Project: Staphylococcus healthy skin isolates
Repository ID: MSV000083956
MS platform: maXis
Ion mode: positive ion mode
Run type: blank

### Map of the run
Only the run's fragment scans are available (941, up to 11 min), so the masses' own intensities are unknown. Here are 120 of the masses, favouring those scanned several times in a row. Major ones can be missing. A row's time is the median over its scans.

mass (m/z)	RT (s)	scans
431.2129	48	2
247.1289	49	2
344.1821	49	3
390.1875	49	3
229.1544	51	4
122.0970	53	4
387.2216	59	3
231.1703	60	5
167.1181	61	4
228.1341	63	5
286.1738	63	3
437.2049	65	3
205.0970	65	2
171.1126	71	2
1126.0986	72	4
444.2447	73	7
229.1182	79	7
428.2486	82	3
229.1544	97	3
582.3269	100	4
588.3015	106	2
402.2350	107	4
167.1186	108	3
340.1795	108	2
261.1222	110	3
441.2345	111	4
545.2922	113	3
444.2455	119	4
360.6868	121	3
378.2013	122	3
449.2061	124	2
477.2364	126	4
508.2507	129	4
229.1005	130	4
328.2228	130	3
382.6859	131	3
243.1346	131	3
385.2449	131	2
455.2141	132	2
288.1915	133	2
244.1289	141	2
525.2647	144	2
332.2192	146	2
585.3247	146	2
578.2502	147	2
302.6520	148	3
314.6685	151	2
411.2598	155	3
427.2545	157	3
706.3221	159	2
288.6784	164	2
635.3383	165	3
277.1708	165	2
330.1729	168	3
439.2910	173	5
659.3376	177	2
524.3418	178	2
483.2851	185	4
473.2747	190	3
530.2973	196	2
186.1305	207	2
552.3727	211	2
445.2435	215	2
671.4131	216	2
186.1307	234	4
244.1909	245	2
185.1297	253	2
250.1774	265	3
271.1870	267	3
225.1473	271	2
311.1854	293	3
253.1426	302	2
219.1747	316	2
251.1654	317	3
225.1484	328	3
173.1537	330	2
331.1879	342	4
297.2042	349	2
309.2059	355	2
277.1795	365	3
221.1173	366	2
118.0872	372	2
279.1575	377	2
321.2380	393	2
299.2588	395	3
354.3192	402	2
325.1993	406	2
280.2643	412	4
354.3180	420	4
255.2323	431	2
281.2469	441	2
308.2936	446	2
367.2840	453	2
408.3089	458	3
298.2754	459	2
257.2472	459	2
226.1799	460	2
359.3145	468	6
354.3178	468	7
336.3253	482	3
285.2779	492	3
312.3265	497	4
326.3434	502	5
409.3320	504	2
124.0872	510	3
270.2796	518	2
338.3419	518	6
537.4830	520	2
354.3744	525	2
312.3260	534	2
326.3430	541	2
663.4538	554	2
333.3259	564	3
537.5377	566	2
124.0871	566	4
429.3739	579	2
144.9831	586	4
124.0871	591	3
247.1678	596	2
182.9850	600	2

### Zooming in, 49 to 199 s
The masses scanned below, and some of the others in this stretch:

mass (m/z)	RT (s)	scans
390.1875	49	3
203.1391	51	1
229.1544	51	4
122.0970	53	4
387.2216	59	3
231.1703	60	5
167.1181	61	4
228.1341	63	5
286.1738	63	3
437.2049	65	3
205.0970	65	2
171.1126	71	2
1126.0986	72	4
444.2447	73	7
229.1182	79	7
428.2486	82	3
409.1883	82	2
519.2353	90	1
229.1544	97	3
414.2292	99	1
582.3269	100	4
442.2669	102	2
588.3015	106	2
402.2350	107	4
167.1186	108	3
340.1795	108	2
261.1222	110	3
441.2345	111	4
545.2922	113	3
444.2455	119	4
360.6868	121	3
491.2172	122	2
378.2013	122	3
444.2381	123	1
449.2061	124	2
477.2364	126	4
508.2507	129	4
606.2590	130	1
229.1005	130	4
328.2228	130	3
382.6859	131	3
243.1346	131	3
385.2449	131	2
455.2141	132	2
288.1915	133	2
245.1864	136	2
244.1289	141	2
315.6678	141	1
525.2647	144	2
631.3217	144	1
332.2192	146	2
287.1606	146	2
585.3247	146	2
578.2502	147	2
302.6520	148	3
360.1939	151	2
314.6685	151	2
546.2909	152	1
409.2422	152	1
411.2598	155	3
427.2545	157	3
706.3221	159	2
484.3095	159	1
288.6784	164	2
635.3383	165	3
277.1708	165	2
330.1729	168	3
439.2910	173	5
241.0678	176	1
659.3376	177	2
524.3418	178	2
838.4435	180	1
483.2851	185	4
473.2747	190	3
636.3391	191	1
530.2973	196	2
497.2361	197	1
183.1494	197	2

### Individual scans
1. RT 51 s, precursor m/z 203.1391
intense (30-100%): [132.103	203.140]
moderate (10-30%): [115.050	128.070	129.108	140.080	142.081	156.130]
Tentative composition C9H19N2O3+. Another ion of the same compound would help confirm this.

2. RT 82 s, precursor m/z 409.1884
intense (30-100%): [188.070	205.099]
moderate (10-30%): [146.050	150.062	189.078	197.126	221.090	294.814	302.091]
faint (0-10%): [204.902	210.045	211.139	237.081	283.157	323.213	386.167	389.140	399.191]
Tentative composition C22H25N4O4+. Another ion of the same compound would help confirm this.

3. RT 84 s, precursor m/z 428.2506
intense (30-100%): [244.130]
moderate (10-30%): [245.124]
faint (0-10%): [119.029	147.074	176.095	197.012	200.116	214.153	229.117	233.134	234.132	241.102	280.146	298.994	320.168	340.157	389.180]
Likely formula C19H33N5O6 ([M+H]+, ion C19H34N5O6+). A better scan would help confirm this.
Ranked candidates for C19H33N5O6 [M+H]+: CCC(C)C(NC(=O)C(C)N)C(=O)N1CCCC1C(=O)NC(CCC(N)=O)C(=O)O (in silico), p=0.10; CC(C)CC(NC(=O)C(C)N)C(=O)N1CCCC1C(=O)NC(CCC(N)=O)C(=O)O (in silico), p=0.06; not listed, p=0.84

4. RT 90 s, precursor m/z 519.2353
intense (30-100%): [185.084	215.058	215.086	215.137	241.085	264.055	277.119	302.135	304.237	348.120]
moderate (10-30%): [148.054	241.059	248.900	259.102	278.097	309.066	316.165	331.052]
Candidate ion formulas, none certain: C23H39N2O9S+ 0.09.

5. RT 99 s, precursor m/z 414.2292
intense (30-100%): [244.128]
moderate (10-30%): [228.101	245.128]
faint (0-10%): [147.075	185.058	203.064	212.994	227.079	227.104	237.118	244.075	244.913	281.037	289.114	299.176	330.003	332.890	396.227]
Tentative composition C18H32N5O6+. A better scan would help confirm this.
Ranked candidates for C18H31N5O6 [M+H]+: CCC(C)C(NC(=O)CN)C(=O)N1CCCC1C(=O)NC(CCC(N)=O)C(=O)O (in silico), p=0.08; CC(C)CC(NC(=O)CN)C(=O)N1CCCC1C(=O)NC(CCC(N)=O)C(=O)O (in silico), p=0.03; not listed, p=0.89

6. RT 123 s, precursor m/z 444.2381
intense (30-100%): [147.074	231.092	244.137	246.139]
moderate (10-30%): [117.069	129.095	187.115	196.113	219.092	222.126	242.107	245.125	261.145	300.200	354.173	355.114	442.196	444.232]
By mass alone: 147.074 C5H11N2O3+.

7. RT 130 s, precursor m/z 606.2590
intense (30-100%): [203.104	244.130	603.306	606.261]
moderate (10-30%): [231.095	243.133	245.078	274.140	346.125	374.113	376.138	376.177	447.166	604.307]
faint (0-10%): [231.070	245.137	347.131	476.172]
Tentative composition C24H40N5O13+. A better scan would help confirm this.

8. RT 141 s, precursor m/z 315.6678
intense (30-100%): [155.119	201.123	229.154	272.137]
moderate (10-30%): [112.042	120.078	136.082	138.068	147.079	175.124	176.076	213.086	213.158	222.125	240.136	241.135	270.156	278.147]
No confident match or formula.

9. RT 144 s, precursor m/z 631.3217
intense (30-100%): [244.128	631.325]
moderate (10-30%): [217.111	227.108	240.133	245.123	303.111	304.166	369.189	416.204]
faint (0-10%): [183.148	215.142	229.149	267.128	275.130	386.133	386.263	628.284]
Candidate ion formulas, none certain: C33H47N2O10+ 0.17; C28H47N4O12+ 0.09.

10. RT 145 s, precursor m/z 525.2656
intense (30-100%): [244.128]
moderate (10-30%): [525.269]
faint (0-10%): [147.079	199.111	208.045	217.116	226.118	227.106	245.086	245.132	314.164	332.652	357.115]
Likely formula C23H36N6O8 ([M+H]+, ion C23H37N6O8+). Class: Polypeptides. A better scan would help confirm this.

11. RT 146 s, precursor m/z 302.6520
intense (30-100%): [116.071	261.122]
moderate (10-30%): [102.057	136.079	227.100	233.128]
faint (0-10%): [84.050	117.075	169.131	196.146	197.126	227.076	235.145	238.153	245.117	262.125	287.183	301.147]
By mass alone: 102.057 C4H8NO2+.

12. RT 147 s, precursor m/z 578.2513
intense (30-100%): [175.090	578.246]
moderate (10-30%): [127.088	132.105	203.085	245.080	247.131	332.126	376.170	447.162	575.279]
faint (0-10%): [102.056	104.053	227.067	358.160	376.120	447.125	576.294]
Candidate ion formulas, none certain: C28H40N3O8S+ 0.37. By mass alone: 102.056 C4H8NO2+.

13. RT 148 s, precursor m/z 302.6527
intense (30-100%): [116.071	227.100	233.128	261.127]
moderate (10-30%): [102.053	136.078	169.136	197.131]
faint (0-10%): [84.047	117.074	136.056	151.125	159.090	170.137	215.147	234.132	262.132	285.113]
By mass alone: 102.053 C4H8NO2+.

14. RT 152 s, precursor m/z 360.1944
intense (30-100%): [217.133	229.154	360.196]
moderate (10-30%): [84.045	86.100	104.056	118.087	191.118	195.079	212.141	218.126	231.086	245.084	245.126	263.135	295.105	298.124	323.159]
Likely formula C19H25N3O4 ([M+H]+, ion C19H26N3O4+). A better scan would help confirm this.
Ranked candidates for C19H25N3O4 [M+H]+: Pro-Phe-Pro, O=C(NC(Cc1ccccc1)C(=O)N1CCCC1C(=O)O)C1CCCN1, p=0.43; Phe-Pro-Pro, NC(Cc1ccccc1)C(=O)N1CCCC1C(=O)N1CCCC1C(=O)O, p=0.05; not listed, p=0.52

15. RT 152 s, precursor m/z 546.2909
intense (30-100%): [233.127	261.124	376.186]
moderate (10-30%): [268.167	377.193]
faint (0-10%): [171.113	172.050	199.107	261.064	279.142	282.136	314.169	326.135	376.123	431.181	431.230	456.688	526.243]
Peaks explained: 431.230 C22H31N4O5+, 377.193 C21H29O6+, 376.123 C16H18N5O6+, 233.127 C13H17N2O2+, 199.107 C9H15N2O3+, 171.113 C8H15N2O2+. Tentative composition C27H40N5O7+.
Ranked candidates for C27H39N5O7 [M+H]+: CC(N)C(=O)NC(C(=O)N1CCCC1C(=O)NC(Cc1ccc(O)cc1)C(=O)N1CCCC1C(=O)O)C(C)C, p=0.10; CCCC(NC(=O)C(C)N)C(=O)N1CCCC1C(=O)NC(Cc1ccc(O)cc1)C(=O)N1CCCC1C(=O)O (in silico), p=0.04; not listed, p=0.86

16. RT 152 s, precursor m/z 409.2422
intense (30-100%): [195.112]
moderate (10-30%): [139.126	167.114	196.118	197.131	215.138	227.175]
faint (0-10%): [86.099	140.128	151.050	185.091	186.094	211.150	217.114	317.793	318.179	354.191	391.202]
Likely formula C20H32N4O5 ([M+H]+, ion C20H33N4O5+). A better scan would help confirm this.

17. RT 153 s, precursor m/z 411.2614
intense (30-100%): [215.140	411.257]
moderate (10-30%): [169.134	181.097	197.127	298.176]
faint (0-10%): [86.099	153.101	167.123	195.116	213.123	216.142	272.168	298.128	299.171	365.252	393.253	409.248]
Peaks explained: 215.140 C10H19N2O3+, 197.127 C10H17N2O2+, 195.116 C15H15+, 181.097 C9H13N2O2+, 169.134 C9H17N2O+, 153.101 C8H13N2O+. Likely formula C20H34N4O5 ([M+H]+, ion C20H35N4O5+).

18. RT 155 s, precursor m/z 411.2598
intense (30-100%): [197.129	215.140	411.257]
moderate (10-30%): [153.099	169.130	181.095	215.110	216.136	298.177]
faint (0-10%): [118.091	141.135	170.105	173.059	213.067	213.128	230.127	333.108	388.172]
Likely formula C20H34N4O5 ([M+H]+, ion C20H35N4O5+). A better scan would help confirm this.

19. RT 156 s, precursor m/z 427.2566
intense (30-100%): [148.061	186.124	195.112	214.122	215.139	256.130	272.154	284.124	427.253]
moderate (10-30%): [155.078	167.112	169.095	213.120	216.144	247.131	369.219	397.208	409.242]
Assigned ions: 215.139 C10H19N2O3+, 148.061 C5H10NO4+. Tentative composition C20H35N4O6+.

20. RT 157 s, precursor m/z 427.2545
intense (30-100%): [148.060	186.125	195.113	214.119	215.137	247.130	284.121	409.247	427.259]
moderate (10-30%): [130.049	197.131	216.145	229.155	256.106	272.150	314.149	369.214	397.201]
Assigned ions: 284.121 C12H18N3O5+, 186.125 C8H16N3O2+, 148.060 C5H10NO4+. Tentative composition C20H35N4O6+.

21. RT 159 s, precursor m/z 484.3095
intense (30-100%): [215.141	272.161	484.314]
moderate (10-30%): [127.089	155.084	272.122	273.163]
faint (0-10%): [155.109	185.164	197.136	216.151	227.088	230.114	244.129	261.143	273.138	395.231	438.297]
Tentative composition C23H42N5O6+.
Ranked candidates for C23H41N5O6 [M+H]+: CC(C)CC(NC(=O)C(N)C(C)C)C(=O)NCC(=O)N1CCCC1C(=O)NC(C(=O)O)C(C)C, p=0.13; CCC(C)C(N)C(=O)NC(C(=O)NCC(=O)N1CCCC1C(=O)NC(C(=O)O)C(C)C)C(C)C (in silico), p=0.11; not listed, p=0.76

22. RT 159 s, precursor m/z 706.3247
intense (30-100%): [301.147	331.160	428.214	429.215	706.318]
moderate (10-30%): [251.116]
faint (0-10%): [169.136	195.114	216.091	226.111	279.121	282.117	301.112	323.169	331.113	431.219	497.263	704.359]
Tentative composition C32H48N7O9S+. A better scan would help confirm this.
Ranked candidates for C32H47N7O9S [M+H]+: CSCCC(N)C(=O)NC(Cc1ccccc1)C(=O)N1CCCC1C(=O)N1CCCC1C(=O)NC(CCC(N)=O)C(=O)NC(CO)C(=O)O (in silico), p=0.11; not listed, p=0.89

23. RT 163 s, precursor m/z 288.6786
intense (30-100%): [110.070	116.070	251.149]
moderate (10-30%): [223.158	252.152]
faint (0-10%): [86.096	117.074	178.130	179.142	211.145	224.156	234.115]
By mass alone: 86.096 C5H12N+.

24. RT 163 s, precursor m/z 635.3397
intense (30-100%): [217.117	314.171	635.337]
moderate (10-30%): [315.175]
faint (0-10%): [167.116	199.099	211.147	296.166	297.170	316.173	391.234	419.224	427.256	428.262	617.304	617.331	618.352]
Fragment formulas: 617.331 C30H45N6O8+, 296.166 C19H22NO2+. Likely formula C30H46N6O9 ([M+H]+, ion C30H47N6O9+).

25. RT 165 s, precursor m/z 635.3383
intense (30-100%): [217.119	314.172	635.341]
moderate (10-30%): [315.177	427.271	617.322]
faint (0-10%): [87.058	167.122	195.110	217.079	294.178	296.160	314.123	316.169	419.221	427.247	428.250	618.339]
Tentative composition C30H47N6O9+. A better scan would help confirm this.

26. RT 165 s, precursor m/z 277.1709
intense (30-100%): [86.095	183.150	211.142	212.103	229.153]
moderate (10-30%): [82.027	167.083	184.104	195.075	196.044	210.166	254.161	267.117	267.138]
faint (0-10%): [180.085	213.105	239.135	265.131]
By mass alone: 86.095 C5H12N+. Often a marker: 86.095 (leucine or isoleucine immonium); isomers are possible.

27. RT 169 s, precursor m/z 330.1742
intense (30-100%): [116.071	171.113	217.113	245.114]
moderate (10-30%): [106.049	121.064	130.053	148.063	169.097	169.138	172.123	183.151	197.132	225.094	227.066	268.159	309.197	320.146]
By mass alone: 116.071 C5H10NO2+, 106.049 C3H8NO3+.

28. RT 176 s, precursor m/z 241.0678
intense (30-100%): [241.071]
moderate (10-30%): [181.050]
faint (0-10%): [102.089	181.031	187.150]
Tentatively triacetin, CC(=O)OCC(COC(C)=O)OC(C)=O (C9H14O6, [M+Na]+).

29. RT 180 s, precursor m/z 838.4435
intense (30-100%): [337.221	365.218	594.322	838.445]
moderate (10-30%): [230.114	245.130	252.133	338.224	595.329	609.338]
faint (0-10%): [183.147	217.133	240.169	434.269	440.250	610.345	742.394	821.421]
Assigned ions: 821.421 C41H57N8O10+, 217.133 C13H17N2O+. Likely formula C41H59N9O10 ([M+H]+, ion C41H60N9O10+). Class: Peptidomimetics.
Ranked candidates for C41H59N9O10 [M+H]+: CCC(C)C(NC(=O)C1CCCN1C(=O)CNC(=O)C1CCCN1C(=O)C(Cc1ccccc1)NC(=O)C1CCCN1)C(=O)N1CCCC1C(=O)NC(CC(N)=O)C(=O)O, p=0.52; CC(C)CC(NC(=O)C1CCCN1C(=O)CNC(=O)C1CCCN1C(=O)C(Cc1ccccc1)NC(=O)C1CCCN1)C(=O)N1CCCC1C(=O)NC(CC(N)=O)C(=O)O (in silico), p=0.05; not listed, p=0.43

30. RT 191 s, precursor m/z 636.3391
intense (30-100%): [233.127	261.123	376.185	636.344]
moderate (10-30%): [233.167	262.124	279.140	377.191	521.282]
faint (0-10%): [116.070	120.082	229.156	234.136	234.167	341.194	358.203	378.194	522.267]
Fragments: 279.140 C19H19O2+, 261.123 C14H17N2O3+, 233.167 C14H21N2O+, 233.127 C13H17N2O2+, 120.082 C8H10N+, 116.070 C5H10NO2+. Likely formula C34H45N5O7 ([M+H]+, ion C34H46N5O7+).
Ranked candidates for C34H45N5O7 [M+H]+: CCC(C)C(NC(=O)C(N)Cc1ccccc1)C(=O)N1CCCC1C(=O)NC(Cc1ccc(O)cc1)C(=O)N1CCCC1C(=O)O (in silico), p=0.07; CC(C)CC(NC(=O)C(N)Cc1ccccc1)C(=O)N1CCCC1C(=O)NC(Cc1ccc(O)cc1)C(=O)N1CCCC1C(=O)O (in silico), p=0.05; not listed, p=0.88

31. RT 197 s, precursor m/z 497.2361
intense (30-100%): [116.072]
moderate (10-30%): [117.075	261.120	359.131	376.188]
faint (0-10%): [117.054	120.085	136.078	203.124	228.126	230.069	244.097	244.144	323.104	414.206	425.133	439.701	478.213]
By mass alone: 117.054 C5H9O3+, 116.072 C5H10NO2+.

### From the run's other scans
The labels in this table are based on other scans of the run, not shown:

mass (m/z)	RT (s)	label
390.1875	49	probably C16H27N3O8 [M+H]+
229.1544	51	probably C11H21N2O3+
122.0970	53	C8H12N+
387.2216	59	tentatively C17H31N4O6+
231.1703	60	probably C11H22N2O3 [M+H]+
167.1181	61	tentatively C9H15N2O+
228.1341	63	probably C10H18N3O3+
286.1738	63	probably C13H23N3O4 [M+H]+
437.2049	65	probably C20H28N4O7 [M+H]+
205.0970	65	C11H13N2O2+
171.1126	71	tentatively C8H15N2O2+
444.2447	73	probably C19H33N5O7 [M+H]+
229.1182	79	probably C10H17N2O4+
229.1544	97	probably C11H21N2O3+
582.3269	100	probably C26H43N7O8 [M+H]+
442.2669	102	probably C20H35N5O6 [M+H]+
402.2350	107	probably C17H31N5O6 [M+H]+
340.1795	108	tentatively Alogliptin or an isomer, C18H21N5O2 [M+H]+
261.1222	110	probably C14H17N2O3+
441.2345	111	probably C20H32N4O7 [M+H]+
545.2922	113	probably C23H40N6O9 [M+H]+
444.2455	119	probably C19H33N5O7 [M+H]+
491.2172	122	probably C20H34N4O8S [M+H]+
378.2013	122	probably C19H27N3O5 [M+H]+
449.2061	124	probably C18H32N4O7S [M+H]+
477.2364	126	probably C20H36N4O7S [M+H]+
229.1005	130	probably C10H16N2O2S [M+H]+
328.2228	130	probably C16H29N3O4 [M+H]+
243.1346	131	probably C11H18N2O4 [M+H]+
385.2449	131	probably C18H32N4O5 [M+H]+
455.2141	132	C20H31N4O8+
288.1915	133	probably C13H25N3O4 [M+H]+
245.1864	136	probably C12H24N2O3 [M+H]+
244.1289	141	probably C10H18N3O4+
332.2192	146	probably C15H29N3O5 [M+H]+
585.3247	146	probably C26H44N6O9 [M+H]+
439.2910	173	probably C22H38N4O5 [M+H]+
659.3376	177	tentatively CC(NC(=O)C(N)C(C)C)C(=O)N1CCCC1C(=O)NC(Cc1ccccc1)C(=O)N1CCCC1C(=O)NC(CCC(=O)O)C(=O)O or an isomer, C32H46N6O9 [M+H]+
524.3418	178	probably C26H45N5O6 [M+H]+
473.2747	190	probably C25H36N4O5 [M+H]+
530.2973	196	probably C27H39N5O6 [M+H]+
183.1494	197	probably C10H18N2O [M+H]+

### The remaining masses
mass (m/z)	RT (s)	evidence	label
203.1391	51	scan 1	tentatively C9H19N2O3+
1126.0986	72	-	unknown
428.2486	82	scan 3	probably C19H33N5O6 [M+H]+
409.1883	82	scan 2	tentatively C22H25N4O4+
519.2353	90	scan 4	unknown
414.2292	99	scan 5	tentatively C18H32N5O6+
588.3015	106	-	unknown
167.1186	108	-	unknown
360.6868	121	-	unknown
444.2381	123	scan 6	unknown
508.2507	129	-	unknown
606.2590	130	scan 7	tentatively C24H40N5O13+
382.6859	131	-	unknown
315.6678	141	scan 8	unknown
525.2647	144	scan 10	probably C23H36N6O8 [M+H]+
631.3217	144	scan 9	unknown
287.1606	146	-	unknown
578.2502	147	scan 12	unknown
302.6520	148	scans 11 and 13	unknown
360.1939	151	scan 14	probably C19H25N3O4 [M+H]+
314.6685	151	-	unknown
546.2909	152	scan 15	tentatively C27H40N5O7+
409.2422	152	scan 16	probably C20H32N4O5 [M+H]+
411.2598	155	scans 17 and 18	probably C20H34N4O5 [M+H]+
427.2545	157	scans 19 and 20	tentatively C20H35N4O6+
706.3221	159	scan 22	tentatively C32H48N7O9S+
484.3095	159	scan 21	tentatively C23H42N5O6+
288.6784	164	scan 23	unknown
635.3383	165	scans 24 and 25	probably C30H46N6O9 [M+H]+
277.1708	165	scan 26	unknown
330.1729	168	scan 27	unknown
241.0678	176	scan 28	tentatively triacetin, C9H14O6 [M+Na]+
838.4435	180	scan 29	probably C41H59N9O10 [M+H]+
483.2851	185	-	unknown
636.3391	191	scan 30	probably C34H45N5O7 [M+H]+
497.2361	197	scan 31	unknown